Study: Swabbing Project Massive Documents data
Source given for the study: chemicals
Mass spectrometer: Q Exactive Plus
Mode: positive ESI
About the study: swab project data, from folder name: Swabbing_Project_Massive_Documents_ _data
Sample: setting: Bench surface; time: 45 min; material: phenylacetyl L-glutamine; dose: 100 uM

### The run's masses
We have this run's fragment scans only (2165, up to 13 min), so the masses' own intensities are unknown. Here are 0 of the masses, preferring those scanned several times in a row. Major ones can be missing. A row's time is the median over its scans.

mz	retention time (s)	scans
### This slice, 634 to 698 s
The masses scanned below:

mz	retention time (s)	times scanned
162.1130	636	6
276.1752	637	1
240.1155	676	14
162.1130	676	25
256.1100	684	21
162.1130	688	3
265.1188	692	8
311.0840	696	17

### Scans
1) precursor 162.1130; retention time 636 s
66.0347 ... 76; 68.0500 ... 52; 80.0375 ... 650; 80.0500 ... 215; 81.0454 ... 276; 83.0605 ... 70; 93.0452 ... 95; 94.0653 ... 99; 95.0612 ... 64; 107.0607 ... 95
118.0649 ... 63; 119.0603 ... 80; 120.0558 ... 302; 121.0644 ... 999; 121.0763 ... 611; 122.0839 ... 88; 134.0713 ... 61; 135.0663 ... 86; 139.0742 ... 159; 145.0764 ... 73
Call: The ion is C7H16NO3+. This scan alone may not settle the call. Some main peaks are unassigned, so the spectrum may be mixed.

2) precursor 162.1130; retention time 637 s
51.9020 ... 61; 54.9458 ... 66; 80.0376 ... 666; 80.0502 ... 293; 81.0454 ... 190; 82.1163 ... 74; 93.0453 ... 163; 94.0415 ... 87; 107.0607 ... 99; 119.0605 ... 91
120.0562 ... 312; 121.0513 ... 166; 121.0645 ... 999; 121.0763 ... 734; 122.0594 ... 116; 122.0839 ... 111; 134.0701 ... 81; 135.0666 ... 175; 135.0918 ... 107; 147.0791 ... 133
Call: The ion is C7H16NO3+. This scan alone may not settle the call. Some main peaks are unassigned, so the spectrum may be mixed.

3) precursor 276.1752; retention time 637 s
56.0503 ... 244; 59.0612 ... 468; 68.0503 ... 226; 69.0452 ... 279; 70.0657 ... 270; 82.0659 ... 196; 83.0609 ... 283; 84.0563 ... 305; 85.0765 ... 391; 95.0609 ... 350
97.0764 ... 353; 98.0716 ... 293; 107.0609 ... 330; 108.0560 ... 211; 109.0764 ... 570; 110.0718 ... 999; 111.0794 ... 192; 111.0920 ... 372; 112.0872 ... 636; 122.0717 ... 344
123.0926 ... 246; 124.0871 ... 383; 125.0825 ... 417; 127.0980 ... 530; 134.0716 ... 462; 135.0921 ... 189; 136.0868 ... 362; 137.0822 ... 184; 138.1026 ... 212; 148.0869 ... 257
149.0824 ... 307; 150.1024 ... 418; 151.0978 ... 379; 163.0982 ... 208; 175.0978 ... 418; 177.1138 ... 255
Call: The ion is C20H22N+. This scan alone may not settle the call. Some main peaks are unassigned, so the spectrum may be mixed.

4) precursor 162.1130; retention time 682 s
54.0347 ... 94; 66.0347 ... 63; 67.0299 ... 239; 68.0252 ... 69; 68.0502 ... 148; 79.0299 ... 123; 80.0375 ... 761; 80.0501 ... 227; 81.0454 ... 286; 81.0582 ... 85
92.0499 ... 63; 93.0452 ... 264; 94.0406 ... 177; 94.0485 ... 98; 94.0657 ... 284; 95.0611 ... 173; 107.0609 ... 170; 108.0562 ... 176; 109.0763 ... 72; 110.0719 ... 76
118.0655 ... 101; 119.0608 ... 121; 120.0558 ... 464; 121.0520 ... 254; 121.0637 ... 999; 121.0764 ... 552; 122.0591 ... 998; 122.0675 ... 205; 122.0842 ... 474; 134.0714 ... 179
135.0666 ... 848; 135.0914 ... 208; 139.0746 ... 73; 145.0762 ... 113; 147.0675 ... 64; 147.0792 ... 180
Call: Tentative composition C7H16NO3+. This spectrum alone may not be enough to confirm it. Some main peaks are unassigned, so the spectrum may be mixed.

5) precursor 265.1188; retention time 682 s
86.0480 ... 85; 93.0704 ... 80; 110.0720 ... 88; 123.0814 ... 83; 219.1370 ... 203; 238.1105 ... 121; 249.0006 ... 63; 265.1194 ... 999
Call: Tentative composition C13H17N2O4+. This scan alone may not settle the call.

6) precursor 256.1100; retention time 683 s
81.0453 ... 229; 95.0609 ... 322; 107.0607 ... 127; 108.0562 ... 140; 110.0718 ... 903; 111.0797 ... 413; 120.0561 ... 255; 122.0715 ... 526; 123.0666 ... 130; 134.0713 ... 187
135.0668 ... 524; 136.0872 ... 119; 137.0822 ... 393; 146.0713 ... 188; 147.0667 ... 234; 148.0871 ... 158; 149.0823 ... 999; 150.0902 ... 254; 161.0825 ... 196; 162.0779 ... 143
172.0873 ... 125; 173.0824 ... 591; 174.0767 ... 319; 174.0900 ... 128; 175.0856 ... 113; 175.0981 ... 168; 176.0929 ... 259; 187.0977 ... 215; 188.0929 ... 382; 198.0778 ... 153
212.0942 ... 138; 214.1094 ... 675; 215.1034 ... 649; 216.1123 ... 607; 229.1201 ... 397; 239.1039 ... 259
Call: Probably not a sample metabolite as such: magnesium adduct ion, MgC18H16+. Confidence 0.51.

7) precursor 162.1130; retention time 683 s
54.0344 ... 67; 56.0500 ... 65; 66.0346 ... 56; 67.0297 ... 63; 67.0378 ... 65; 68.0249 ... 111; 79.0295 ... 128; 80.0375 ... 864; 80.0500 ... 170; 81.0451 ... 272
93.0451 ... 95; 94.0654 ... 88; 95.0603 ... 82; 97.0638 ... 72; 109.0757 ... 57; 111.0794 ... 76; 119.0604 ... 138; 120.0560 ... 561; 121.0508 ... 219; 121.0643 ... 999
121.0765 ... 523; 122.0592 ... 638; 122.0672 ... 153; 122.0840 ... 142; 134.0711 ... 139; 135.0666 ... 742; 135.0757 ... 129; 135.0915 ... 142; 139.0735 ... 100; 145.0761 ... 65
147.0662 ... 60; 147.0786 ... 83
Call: Tentative composition C7H16NO3+. This spectrum alone may not be enough to confirm it.

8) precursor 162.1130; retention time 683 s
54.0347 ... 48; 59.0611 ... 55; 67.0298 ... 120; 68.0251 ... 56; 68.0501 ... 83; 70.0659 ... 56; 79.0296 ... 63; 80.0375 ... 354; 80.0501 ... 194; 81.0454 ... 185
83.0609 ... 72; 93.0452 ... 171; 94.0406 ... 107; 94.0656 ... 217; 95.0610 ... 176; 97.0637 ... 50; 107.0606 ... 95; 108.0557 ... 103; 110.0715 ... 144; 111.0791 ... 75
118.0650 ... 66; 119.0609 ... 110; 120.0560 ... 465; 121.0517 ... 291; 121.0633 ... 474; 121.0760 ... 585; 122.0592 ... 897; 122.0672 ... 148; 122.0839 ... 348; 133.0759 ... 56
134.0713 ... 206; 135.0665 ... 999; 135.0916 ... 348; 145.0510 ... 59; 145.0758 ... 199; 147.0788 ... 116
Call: Tentative composition C7H16NO3+. This spectrum alone may not be enough to confirm it.

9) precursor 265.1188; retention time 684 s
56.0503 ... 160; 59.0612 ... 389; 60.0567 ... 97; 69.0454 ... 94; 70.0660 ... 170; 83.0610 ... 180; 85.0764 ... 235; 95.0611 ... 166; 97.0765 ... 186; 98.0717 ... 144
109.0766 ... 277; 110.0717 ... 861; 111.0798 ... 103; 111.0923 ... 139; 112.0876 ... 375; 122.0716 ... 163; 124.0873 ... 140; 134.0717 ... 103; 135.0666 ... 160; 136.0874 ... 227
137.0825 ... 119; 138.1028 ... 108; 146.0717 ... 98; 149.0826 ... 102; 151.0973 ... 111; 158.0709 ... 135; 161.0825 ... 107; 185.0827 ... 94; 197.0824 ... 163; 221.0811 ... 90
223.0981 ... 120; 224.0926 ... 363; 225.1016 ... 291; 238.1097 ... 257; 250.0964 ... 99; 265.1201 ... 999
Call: Tentative composition C13H17N2O4+. This scan alone may not settle the call. Confidence 0.75.
Assigned peaks:
- 56.0503 C3H6N+
- 59.0612 C2H7N2+
- 69.0454 C3H5N2+
- 70.0660 C4H8N+
- 83.0610 C4H7N2+
- 85.0764 C4H9N2+
- 95.0611 C5H7N2+
- 97.0765 C5H9N2+
- 109.0766 C6H9N2+
- 111.0798 C7H11O+
- 111.0923 C6H11N2+
- 122.0716 C8H10O+•
- 134.0717 C9H10O+•
- 136.0874 C9H12O+•
- 137.0825 C8H11NO+•
- 146.0717 C10H10O+•
- 149.0826 C9H11NO+•
- 185.0827 C12H11NO+•
- 197.0824 C10H13O4+ (loss of C3H4N2)
- 221.0811 C12H13O4+ (loss of CH4N2)
- 223.0981 C12H15O4+ (loss of CH2N2)
- 224.0926 C11H14NO4+ (loss of C2H3N)
- 250.0964 C12H14N2O4+•
- 265.1201 C13H17N2O4+ precursor

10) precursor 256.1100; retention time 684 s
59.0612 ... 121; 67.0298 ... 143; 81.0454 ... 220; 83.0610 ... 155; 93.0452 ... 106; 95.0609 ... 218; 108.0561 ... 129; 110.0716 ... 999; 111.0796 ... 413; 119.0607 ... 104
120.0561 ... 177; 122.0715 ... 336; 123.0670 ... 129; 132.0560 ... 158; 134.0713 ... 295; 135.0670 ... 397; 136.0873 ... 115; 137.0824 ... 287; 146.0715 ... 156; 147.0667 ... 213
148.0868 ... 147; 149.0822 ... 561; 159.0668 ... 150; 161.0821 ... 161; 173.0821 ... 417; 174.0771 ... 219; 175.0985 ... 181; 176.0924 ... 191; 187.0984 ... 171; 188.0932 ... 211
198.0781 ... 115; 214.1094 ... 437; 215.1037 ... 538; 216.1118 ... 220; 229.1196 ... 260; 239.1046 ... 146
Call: By mass alone: 95.0609 C5H7N2+, 83.0610 C4H7N2+, 81.0454 C4H5N2+, 67.0298 C3H3N2+, 59.0612 C2H7N2+. Formula: undetermined. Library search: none.

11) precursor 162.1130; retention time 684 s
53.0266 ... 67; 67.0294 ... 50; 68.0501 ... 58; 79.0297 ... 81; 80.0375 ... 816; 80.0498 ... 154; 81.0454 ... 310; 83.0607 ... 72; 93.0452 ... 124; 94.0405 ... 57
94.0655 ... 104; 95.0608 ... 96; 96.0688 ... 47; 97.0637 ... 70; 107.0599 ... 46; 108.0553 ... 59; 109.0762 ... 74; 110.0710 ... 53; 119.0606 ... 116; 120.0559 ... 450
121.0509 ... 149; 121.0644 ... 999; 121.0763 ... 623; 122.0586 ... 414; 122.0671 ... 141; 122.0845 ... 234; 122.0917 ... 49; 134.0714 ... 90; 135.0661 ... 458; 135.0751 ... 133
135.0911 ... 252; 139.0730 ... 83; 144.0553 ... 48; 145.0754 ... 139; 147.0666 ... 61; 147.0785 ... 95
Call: Tentative composition C7H16NO3+. This spectrum alone may not be enough to confirm it.

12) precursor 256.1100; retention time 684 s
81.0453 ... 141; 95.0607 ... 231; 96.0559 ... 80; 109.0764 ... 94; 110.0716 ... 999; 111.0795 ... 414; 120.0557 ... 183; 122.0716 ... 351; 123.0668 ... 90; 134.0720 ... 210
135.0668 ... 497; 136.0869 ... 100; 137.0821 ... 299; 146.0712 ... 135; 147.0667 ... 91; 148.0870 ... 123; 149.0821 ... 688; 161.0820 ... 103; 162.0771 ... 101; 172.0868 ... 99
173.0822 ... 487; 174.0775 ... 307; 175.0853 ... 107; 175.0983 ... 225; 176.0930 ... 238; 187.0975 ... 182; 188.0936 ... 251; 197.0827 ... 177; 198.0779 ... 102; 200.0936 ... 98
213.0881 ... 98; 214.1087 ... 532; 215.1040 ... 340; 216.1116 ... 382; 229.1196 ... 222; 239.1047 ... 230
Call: Probably not a sample metabolite as such: magnesium adduct ion, MgC18H16+. Confidence 0.51.

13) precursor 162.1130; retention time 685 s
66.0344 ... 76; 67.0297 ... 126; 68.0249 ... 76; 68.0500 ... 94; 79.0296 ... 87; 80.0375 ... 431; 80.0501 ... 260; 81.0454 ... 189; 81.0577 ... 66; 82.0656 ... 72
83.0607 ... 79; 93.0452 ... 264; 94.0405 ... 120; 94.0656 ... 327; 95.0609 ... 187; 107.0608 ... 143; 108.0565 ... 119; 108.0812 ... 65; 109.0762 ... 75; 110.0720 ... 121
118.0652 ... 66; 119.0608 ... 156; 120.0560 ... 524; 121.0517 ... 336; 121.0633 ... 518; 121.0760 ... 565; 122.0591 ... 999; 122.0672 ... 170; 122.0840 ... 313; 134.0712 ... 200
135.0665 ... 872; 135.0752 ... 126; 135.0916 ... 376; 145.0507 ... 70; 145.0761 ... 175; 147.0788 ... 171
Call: Tentative composition C7H16NO3+. This spectrum alone may not be enough to confirm it. Some main peaks are unassigned, so the spectrum may be mixed.

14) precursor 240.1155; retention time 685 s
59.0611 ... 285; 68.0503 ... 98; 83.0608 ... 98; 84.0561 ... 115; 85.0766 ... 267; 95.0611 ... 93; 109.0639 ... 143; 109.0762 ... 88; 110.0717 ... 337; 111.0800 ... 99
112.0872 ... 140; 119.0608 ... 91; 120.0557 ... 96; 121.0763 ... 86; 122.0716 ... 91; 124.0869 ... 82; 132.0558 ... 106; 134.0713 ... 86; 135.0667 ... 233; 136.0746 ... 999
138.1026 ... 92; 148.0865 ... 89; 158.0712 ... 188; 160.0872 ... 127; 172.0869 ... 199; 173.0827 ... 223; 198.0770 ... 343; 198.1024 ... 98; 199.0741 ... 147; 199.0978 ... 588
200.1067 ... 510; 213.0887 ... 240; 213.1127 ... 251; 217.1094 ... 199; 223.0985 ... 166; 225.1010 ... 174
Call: Probably not a sample metabolite as such: calcium adduct ion, CaC10H20N2O2+. Confidence 0.65.

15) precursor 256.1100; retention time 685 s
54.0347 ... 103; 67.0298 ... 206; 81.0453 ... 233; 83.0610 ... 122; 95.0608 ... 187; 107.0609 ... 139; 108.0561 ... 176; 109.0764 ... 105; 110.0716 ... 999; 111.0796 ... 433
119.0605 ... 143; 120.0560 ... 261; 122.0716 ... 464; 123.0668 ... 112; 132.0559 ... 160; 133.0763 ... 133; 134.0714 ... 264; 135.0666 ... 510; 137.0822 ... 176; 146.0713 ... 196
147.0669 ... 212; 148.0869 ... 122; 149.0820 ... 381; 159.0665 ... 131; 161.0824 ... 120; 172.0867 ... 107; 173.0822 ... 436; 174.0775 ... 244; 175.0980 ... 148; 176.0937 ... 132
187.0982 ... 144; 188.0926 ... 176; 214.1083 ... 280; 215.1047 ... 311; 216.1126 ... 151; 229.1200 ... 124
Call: By mass alone: 119.0605 C7H7N2+, 109.0764 C6H9N2+, 95.0608 C5H7N2+, 83.0610 C4H7N2+, 81.0453 C4H5N2+, 67.0298 C3H3N2+, 54.0347 C3H4N+. Formula: undetermined. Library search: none.

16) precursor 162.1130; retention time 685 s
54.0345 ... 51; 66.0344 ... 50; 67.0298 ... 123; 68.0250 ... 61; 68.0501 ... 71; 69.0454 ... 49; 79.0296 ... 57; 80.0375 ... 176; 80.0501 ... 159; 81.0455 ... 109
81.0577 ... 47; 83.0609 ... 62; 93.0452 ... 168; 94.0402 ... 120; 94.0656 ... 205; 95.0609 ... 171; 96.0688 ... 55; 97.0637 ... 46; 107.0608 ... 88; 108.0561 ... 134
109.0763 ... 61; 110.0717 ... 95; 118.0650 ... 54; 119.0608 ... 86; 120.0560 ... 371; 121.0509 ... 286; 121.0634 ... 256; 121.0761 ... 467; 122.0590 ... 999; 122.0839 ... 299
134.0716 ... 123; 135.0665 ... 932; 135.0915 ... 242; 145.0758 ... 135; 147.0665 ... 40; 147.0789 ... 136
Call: Tentative composition C7H16NO3+. This spectrum alone may not be enough to confirm it. Some main peaks are unassigned, so the spectrum may be mixed.

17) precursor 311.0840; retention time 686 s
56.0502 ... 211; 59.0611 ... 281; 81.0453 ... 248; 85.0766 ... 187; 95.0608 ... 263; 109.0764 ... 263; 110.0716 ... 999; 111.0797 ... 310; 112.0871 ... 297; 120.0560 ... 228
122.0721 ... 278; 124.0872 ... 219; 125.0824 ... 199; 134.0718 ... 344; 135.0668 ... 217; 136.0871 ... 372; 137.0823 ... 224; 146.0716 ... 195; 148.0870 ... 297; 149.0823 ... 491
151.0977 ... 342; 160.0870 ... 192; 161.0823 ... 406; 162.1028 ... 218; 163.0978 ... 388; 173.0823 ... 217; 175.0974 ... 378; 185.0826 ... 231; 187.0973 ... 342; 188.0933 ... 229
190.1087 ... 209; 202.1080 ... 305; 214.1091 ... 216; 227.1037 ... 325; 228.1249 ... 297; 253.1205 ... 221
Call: By mass alone: 109.0764 C6H9N2+, 95.0608 C5H7N2+, 85.0766 C4H9N2+, 81.0453 C4H5N2+, 59.0611 C2H7N2+, 56.0502 C3H6N+. Formula: undetermined. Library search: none.

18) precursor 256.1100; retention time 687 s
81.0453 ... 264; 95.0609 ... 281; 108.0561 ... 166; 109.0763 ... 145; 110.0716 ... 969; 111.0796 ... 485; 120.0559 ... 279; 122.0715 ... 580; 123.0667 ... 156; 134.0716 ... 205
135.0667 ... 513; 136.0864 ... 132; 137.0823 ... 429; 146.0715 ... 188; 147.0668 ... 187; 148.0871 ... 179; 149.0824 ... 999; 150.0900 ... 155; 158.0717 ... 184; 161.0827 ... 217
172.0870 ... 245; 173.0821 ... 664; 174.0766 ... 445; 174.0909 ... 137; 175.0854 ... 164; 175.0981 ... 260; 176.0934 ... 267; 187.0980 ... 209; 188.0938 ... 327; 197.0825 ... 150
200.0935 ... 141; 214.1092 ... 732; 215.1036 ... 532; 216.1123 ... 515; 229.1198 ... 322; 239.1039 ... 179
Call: Probably not a sample metabolite as such: magnesium adduct ion, MgC18H16+. Confidence 0.51.

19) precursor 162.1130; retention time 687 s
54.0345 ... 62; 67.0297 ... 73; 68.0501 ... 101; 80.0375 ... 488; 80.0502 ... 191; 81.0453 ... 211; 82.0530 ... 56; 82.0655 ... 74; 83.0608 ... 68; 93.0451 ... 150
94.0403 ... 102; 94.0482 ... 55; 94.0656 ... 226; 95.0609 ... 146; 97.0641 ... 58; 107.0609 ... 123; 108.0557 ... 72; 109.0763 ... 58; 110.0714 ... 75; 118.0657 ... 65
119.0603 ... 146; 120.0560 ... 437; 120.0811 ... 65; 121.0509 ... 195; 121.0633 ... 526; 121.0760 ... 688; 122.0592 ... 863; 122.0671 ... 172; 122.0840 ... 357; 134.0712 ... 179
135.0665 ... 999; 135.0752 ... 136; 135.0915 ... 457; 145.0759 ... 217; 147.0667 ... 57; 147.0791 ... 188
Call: Tentative composition C7H16NO3+. This spectrum alone may not be enough to confirm it.

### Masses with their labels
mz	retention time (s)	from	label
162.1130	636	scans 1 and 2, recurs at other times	probably C7H16NO3+ (the spectrum may be mixed) (perhaps background, or a peak's tail)
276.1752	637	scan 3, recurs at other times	probably C20H22N+ (the spectrum may be mixed) (perhaps background, or a peak's tail)
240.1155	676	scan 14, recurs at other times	probably a calcium adduct ion (perhaps background, or a peak's tail)
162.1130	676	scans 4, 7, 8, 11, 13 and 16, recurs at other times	tentatively C7H16NO3+ (the spectrum may be mixed) (perhaps background, or a peak's tail)
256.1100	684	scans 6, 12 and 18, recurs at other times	probably a magnesium adduct ion (perhaps background, or a peak's tail)
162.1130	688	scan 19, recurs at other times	tentatively C7H16NO3+ (perhaps background, or a peak's tail)
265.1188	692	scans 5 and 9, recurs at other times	tentatively C13H17N2O4+ (perhaps background, or a peak's tail)
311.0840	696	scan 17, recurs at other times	no label (perhaps background, or a peak's tail)